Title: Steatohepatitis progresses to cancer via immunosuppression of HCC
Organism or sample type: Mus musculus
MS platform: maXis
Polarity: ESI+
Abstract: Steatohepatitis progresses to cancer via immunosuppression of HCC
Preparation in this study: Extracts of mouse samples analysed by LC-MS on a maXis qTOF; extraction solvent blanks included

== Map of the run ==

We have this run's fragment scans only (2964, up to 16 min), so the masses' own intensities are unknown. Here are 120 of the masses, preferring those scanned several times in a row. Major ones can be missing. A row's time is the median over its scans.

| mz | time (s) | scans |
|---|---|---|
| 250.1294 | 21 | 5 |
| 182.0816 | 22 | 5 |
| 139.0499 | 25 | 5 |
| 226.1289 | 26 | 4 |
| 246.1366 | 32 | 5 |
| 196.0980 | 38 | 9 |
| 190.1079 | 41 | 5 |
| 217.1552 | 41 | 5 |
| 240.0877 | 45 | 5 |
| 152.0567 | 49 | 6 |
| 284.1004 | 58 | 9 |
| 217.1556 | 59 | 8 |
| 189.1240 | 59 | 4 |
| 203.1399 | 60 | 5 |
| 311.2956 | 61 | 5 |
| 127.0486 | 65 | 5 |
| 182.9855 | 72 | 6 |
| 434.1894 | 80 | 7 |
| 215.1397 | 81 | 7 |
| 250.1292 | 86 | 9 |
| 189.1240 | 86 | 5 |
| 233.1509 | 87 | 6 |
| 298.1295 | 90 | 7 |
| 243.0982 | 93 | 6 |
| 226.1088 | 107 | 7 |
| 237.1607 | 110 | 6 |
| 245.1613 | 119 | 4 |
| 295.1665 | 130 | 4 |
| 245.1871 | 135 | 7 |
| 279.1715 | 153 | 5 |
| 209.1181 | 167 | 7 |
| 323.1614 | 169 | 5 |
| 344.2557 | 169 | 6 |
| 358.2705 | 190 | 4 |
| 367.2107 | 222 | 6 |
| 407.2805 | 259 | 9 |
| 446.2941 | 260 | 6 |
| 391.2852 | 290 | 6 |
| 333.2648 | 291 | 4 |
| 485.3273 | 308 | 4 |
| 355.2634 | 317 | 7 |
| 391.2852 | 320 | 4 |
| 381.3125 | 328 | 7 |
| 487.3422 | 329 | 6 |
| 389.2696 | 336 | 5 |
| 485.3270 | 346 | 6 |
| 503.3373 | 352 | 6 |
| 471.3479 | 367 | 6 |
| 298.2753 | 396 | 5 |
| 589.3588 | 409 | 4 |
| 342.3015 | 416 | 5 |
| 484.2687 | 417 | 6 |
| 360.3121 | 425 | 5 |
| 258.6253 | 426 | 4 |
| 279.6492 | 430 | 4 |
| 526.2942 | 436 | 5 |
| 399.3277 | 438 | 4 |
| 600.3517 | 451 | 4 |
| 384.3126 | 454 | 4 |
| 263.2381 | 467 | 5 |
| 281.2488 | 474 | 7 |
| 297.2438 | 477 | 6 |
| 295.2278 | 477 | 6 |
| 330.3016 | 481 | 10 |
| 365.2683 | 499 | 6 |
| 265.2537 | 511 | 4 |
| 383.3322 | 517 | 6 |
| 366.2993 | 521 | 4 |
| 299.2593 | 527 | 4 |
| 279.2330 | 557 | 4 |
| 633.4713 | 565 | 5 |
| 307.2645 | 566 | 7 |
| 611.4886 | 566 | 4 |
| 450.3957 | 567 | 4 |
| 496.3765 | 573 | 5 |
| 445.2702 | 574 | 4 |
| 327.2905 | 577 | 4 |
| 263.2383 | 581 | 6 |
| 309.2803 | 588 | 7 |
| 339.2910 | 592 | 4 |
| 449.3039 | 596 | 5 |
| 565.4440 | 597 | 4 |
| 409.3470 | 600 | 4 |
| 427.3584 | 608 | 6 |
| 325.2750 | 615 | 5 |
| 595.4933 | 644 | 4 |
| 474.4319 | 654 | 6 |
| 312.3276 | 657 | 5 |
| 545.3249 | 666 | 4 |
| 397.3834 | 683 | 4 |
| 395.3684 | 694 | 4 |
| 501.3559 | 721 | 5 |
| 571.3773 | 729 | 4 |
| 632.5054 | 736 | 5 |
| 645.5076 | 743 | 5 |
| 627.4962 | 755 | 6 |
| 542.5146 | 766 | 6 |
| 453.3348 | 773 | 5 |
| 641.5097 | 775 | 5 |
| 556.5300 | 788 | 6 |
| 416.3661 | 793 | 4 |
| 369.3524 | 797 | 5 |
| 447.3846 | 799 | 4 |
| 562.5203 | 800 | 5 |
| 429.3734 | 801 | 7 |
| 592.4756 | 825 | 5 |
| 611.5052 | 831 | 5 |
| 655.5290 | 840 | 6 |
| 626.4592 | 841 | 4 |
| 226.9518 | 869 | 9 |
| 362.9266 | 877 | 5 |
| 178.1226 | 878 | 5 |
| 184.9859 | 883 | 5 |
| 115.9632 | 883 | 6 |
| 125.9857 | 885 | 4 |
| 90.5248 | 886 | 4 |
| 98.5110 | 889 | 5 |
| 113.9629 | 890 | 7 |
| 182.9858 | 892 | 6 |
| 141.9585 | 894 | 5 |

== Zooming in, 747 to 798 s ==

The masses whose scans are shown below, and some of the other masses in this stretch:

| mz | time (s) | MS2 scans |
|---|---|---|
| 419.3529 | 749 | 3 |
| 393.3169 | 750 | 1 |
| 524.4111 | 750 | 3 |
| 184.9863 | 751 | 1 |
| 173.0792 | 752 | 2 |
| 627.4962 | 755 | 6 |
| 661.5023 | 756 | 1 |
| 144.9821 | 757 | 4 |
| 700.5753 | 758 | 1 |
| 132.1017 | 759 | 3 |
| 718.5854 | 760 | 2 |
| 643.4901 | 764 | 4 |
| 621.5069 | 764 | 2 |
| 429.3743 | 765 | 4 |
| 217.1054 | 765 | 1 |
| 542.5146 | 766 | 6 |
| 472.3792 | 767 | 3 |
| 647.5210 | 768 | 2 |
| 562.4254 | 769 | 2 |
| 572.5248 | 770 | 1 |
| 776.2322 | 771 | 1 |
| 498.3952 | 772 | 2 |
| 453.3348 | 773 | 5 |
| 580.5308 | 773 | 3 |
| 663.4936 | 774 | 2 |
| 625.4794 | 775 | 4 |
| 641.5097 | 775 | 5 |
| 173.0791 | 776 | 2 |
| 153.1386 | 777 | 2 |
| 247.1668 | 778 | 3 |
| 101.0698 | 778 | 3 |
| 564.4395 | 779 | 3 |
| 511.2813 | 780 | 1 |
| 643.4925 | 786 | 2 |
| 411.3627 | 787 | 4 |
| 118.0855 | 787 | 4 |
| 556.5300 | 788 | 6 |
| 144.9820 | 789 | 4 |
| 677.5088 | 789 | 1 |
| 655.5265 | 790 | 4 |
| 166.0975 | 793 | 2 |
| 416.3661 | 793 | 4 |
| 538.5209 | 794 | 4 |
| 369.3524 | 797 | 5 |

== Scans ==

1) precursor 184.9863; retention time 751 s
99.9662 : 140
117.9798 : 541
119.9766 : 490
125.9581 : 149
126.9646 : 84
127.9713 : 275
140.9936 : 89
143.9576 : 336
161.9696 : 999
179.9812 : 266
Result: Likely inorganic or metal-containing ion.

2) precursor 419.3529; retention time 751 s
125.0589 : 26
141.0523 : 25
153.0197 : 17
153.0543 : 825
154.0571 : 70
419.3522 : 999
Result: Likely formula C27H46O3 ([M+H]+, ion C27H47O3+).
Structure candidates for C27H46O3 [M+H]+, most likely first: 0.08 CCCCCCCCCCCCCCCCCCCCC1=CC(=O)C=C(OC)C1=O (in silico) | 0.04 COc1c(O)cc(O)cc1CCC(C)CCCC(C)CCCC(C)CCC=C(C)C | 0.88 something else
Fragment ions: 419.3522: C27H47O3+ (precursor) | 153.0543: C8H9O3+

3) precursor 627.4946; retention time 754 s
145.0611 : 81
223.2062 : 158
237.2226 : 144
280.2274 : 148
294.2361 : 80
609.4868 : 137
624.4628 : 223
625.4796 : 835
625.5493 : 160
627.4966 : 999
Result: Fragments with one fitting formula: 145.0611 C5H9N2O3+.

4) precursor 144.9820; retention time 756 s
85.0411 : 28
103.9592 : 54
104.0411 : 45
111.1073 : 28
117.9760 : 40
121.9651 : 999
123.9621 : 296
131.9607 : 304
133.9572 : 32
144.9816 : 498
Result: Likely inorganic or metal-containing ion.

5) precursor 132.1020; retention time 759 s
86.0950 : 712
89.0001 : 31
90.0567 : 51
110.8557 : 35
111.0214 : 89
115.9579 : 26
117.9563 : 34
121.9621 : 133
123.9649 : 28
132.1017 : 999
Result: The ion is C6H14NO2+. A better scan would help confirm this.

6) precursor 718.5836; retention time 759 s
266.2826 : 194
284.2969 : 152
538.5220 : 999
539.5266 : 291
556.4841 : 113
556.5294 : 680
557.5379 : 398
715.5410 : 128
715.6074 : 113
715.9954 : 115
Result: Likely formula C40H79NO9 ([M+H]+, ion C40H80NO9+).
Fragment ions: 556.5294: C34H70NO4+ | 556.4841: C37H64O3+• | 538.5220: C34H68NO3+

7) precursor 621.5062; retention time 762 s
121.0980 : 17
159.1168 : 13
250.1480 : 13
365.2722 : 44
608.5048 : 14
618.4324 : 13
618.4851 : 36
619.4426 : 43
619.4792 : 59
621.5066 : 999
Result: Fragments with one fitting formula: 159.1168 C12H15+.

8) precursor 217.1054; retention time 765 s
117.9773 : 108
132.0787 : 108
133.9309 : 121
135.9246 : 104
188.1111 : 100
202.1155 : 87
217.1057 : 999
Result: Likely inorganic or metal-containing ion. A better scan would help confirm this.

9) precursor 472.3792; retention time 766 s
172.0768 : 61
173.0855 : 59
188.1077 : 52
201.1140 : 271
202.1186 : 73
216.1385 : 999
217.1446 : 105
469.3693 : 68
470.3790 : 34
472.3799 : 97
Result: Tentative composition C30H50NO3+. A better scan would help confirm this.
Fragment ions: 472.3799: C30H50NO3+ (precursor) | 216.1385: C14H18NO+ | 201.1140: C13H15NO+• | 188.1077: C12H14NO+

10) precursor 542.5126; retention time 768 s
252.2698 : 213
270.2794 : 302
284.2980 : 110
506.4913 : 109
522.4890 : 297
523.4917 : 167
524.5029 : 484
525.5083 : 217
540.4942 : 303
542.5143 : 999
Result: Likely formula C33H67NO4 ([M+H]+, ion C33H68NO4+). A better scan would help confirm this.
Fragment ions: 542.5143: C33H68NO4+ (precursor) | 524.5029: C33H66NO3+ | 506.4913: C33H64NO2+ | 270.2794: C17H36NO+ | 252.2698: C17H34N+

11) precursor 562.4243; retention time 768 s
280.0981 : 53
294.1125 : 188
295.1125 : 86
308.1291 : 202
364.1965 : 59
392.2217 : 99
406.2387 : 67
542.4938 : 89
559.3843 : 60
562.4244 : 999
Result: Unassigned.

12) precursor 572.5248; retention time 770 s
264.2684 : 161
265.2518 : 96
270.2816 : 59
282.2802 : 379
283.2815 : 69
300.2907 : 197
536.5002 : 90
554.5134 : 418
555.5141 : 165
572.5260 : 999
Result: Likely formula C34H69NO5 ([M+H]+, ion C34H70NO5+).
Fragment ions: 572.5260: C34H70NO5+ (precursor) | 554.5134: C34H68NO4+ | 300.2907: C18H38NO2+ | 282.2802: C18H36NO+ | 265.2518: C18H33O+ | 264.2684: C18H34N+

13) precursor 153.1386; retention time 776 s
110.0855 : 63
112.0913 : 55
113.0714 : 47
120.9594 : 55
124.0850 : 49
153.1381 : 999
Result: Tentative composition C9H17N2+.

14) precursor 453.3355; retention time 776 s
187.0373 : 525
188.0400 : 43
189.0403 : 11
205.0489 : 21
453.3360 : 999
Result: Tentative composition C30H45O3+. A better scan would help confirm this.

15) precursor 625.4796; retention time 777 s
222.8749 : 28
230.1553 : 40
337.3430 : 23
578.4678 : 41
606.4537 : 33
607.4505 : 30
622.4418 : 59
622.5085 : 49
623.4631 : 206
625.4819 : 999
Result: Tentative composition C38H66NaO5+. This ion alone may not settle the call.

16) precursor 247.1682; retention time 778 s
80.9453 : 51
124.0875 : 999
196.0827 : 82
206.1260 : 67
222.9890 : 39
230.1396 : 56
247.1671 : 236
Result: Tentative composition C12H19N6+.
Fragment ions: 247.1671: C12H19N6+ (precursor) | 230.1396: C12H16N5+ | 124.0875: C6H10N3+

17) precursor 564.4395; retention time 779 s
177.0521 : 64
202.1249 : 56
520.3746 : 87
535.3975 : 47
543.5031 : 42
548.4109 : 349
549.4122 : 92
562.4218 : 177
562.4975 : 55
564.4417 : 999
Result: Not annotated.

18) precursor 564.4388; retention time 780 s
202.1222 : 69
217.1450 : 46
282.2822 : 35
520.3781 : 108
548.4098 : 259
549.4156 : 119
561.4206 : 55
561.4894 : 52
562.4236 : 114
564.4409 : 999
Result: Tentative formulas, best first: C30H63NO6P+ 0.24.

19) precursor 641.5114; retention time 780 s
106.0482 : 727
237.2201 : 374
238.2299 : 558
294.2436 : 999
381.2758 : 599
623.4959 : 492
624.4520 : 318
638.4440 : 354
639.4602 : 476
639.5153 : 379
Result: Likely formula C36H68N2O7 ([M+H]+, ion C36H69N2O7+).

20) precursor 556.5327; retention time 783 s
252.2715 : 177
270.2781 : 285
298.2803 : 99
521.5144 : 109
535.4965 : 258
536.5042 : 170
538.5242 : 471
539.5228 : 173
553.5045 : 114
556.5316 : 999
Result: The ion is C34H70NO4+.

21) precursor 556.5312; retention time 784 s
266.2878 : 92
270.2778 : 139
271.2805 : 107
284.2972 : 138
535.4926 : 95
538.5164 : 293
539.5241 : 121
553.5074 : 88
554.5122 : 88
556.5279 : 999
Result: The ion is C34H70NO4+.

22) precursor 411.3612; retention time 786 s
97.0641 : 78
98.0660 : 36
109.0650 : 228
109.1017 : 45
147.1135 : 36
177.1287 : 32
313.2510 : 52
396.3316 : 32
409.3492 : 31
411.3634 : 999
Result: Tentative composition C29H47O+. A better scan would help confirm this.
Structure candidates for C29H46O [M+H]+, most likely first: 0.13 Stigmasta-4,22-dien-3-one, CCC(C=CC(C)C1CCC2C3CCC4=CC(=O)CCC4(C)C3CCC12C)C(C)C | 0.05 CC(C)=C(C)CCC(C)C1CCC2C3C(C)CC4=CC(=O)CCC4(C)C3CCC12C | 0.05 CCC(=CCC(C)C)C(C)C1CCC2C3CCC4=CC(=O)CCC4(C)C3CCC12C | 0.03 C=C(C)C(C)(C)CCC(C)C1CCC2C3CCC4=CC(=O)CCC4(C)C3CCC12C | 0.03 C=C(CCC(C)C1CCC2C3CCC4=CC(=O)CCC4(C)C3CCC12C)C(C)(C)C | 0.71 something else
Fragment ions: 411.3634: C29H47O+ (precursor) | 313.2510: C22H33O+ | 109.1017: C8H13+ | 109.0650: C7H9O+ | 97.0641: C6H9O+

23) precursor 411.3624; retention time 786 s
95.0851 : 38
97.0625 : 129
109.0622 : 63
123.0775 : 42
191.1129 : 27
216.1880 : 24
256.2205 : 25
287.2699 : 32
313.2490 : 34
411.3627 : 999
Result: Tentative composition C29H47O+. A better scan would help confirm this.

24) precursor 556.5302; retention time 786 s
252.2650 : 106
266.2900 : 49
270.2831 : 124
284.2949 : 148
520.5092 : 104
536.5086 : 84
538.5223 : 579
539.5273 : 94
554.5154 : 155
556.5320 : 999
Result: The ion is C34H70NO4+. A better scan would help confirm this.

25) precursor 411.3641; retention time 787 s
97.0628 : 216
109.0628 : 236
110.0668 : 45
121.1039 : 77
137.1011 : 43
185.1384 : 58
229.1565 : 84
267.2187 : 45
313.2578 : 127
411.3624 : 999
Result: Tentative composition C29H47O+. A better scan would help confirm this.

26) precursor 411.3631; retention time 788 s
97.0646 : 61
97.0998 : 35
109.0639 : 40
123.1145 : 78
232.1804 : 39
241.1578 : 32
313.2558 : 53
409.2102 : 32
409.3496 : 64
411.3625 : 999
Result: Tentative composition C29H47O+. A better scan would help confirm this.

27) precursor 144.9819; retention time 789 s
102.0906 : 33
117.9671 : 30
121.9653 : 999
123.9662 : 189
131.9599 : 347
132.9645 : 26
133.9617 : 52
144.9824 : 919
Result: Likely inorganic or metal-containing ion.

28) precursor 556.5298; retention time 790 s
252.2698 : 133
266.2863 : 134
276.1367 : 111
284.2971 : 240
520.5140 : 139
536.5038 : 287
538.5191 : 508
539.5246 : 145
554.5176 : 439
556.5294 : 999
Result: Likely formula C34H69NO4 ([M+H]+, ion C34H70NO4+).

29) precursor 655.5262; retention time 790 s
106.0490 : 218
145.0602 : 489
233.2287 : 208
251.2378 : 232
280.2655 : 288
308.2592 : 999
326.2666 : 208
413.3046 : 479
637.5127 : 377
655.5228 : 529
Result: Tentatively CC(C)CCCCCCCCCCCC(=O)OC(CCCCCCCCCCCC(C)C)CC(=O)NCC(=O)NC(CO)C(=O)O or a related isomer (C37H70N2O7, [M+H]+). Likely class: Carboxylic acids and derivatives. A better scan would help confirm this.
Structure candidates for C37H70N2O7 [M+H]+, most likely first: 0.40 CC(C)CCCCCCCCCCCC(=O)OC(CCCCCCCCCCCC(C)C)CC(=O)NCC(=O)NC(CO)C(=O)O | 0.11 NAGlySer 15:0/17:0, CCCCCCCCCCCCCCC(=O)OC(CCCCCCCC)CCCCCCCC(=O)NCC(=O)NC(CO)C(=O)O | 0.49 something else
Fragment ions: 655.5228: C37H71N2O7+ (precursor) | 637.5127: C37H69N2O6+ | 308.2592: C19H34NO2+ | 251.2378: C17H31O+ | 145.0602: C5H9N2O3+ | 106.0490: C3H8NO3+

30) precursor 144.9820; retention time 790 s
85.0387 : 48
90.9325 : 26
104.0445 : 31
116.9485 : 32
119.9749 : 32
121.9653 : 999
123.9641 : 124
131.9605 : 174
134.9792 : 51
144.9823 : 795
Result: Likely inorganic or metal-containing ion.

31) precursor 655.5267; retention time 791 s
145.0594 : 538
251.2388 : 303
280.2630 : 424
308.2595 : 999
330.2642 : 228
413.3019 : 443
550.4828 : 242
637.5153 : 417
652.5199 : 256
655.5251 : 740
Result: Tentatively CC(C)CCCCCCCCCCCC(=O)OC(CCCCCCCCCCCC(C)C)CC(=O)NCC(=O)NC(CO)C(=O)O or a related isomer (C37H70N2O7, [M+H]+). Likely class: Carboxylic acids and derivatives. A better scan would help confirm this.
Structure candidates for C37H70N2O7 [M+H]+, most likely first: 0.40 CC(C)CCCCCCCCCCCC(=O)OC(CCCCCCCCCCCC(C)C)CC(=O)NCC(=O)NC(CO)C(=O)O | 0.11 NAGlySer 15:0/17:0, CCCCCCCCCCCCCCC(=O)OC(CCCCCCCC)CCCCCCCC(=O)NCC(=O)NC(CO)C(=O)O | 0.49 something else
Fragment ions: 655.5251: C37H71N2O7+ (precursor) | 637.5153: C37H69N2O6+ | 550.4828: C34H64NO4+ | 413.3019: C22H41N2O5+ | 330.2642: C18H36NO4+ | 308.2595: C19H34NO2+ | 280.2630: C18H34NO+

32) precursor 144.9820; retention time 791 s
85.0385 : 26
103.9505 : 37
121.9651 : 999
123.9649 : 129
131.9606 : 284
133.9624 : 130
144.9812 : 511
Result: Likely inorganic or metal-containing ion.

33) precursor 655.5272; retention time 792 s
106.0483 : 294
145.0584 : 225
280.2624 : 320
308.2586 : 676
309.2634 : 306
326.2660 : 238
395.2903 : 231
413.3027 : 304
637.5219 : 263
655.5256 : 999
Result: The ion is C37H71N2O7+. A better scan would help confirm this.

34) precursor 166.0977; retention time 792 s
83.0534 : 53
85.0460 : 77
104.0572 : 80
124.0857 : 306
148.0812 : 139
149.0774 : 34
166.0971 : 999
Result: The ion is C8H12N3O+. A better scan would help confirm this.

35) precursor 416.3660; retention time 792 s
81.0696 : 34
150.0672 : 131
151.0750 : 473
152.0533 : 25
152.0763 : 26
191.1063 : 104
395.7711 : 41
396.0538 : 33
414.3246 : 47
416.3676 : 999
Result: Tentative formulas, best first: C24H51NO2P+ 0.20. Fragments with one fitting formula: 81.0696 C6H9+.

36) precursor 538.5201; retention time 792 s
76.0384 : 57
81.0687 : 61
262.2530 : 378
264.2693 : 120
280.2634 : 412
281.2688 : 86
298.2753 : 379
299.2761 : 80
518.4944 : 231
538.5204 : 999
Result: Probably Cer 34:1;O2, C34H67NO3, as [M+H]+.
Fragment ions: 538.5204: C34H68NO3+ (precursor) | 298.2753: C18H36NO2+ | 280.2634: C18H34NO+ | 264.2693: C18H34N+ | 262.2530: C18H32N+ | 76.0384: C2H6NO2+

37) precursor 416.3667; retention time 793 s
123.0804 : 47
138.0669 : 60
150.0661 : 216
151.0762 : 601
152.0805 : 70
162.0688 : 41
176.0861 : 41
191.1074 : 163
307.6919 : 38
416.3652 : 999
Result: Fragments with one fitting formula: 123.0804 C8H11O+.

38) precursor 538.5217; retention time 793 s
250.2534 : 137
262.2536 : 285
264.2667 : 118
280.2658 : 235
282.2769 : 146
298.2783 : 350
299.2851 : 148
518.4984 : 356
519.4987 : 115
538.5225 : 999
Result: Lipid: Cer 34:1;O2 (C34H67NO3, [M+H]+).
Fragment ions: 538.5225: C34H68NO3+ (precursor) | 262.2536: C18H32N+ | 250.2534: C17H32N+

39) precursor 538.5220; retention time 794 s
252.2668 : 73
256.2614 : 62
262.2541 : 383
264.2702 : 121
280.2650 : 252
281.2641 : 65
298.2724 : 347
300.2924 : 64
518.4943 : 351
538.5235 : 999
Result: Unknown.

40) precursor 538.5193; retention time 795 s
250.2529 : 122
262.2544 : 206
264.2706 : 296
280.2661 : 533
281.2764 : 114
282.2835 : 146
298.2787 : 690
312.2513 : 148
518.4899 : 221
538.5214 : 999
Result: The ion is C34H68NO3+.

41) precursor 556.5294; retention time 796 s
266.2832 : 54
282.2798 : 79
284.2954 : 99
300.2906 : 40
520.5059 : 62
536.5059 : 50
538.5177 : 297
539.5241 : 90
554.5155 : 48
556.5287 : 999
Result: Likely formula C34H69NO4 ([M+H]+, ion C34H70NO4+). Likely class: Sphingolipids.
Fragment ions: 556.5287: C34H70NO4+ (precursor) | 538.5177: C34H68NO3+ | 300.2906: C18H38NO2+ | 284.2954: C18H38NO+ | 282.2798: C18H36NO+ | 266.2832: C18H36N+

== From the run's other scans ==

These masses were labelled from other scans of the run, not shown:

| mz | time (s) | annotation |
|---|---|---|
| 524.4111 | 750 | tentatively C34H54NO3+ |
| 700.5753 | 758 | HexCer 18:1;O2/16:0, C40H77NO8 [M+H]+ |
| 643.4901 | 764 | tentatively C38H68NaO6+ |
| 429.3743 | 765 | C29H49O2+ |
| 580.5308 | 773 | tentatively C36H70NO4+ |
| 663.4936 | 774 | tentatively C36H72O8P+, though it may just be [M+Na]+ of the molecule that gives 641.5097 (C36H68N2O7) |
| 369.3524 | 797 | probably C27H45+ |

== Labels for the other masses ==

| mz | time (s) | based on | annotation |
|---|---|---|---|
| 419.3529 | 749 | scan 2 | probably C27H46O3 [M+H]+ |
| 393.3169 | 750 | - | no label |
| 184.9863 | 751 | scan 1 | probably an inorganic or metal-containing ion |
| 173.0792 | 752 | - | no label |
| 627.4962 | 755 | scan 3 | no label |
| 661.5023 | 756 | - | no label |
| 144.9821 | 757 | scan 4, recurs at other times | probably an inorganic or metal-containing ion (perhaps background, or a peak's tail) |
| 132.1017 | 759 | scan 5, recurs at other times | probably C6H14NO2+ (perhaps background, or a peak's tail) |
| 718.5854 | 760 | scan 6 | probably C40H79NO9 [M+H]+ |
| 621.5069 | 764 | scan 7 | no label |
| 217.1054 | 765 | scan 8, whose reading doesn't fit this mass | no label |
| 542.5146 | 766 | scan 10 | probably C33H67NO4 [M+H]+ |
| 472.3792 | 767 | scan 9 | tentatively C30H50NO3+ |
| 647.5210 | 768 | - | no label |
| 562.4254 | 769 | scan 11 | no label |
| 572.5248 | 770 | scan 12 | probably C34H69NO5 [M+H]+ |
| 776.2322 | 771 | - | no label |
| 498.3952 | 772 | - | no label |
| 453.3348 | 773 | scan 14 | tentatively C30H45O3+ |
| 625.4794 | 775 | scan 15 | tentatively C38H66NaO5+ |
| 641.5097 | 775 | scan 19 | probably C36H68N2O7 [M+H]+ |
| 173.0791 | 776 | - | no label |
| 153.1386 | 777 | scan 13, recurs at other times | tentatively C9H17N2+ (perhaps background, or a peak's tail) |
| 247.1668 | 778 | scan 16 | tentatively C12H19N6+ |
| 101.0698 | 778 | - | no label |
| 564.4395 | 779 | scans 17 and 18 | no label |
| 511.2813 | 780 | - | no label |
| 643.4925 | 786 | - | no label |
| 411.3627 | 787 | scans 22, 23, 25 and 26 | tentatively C29H47O+ |
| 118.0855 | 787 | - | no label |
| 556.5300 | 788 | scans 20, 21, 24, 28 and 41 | probably C34H69NO4 [M+H]+ |
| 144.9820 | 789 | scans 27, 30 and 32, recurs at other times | probably an inorganic or metal-containing ion (perhaps background, or a peak's tail) |
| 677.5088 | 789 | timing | probably [M+Na]+ of the molecule that gives 655.5265 (C37H70N2O7) |
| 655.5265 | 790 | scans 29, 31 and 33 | tentatively CC(C)CCCCCCCCCCCC(=O)OC(CCCCCCCCCCCC(C)C)CC(=O)NCC(=O)NC(CO)C(=O)O or an isomer, C37H70N2O7 [M+H]+ |
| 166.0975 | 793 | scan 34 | probably C8H12N3O+ |
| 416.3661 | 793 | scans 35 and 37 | no label |
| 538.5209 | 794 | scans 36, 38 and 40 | likely Cer 34:1;O2, C34H67NO3 [M+H]+ |

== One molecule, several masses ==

- At 790 s, 2 masses probably come from one molecule, tentatively CC(C)CCCCCCCCCCCC(=O)OC(CCCCCCCCCCCC(C)C)CC(=O)NCC(=O)NC(CO)C(=O)O or an isomer (C37H70N2O7): 655.5265 [M+H]+ and 677.5088 [M+Na]+.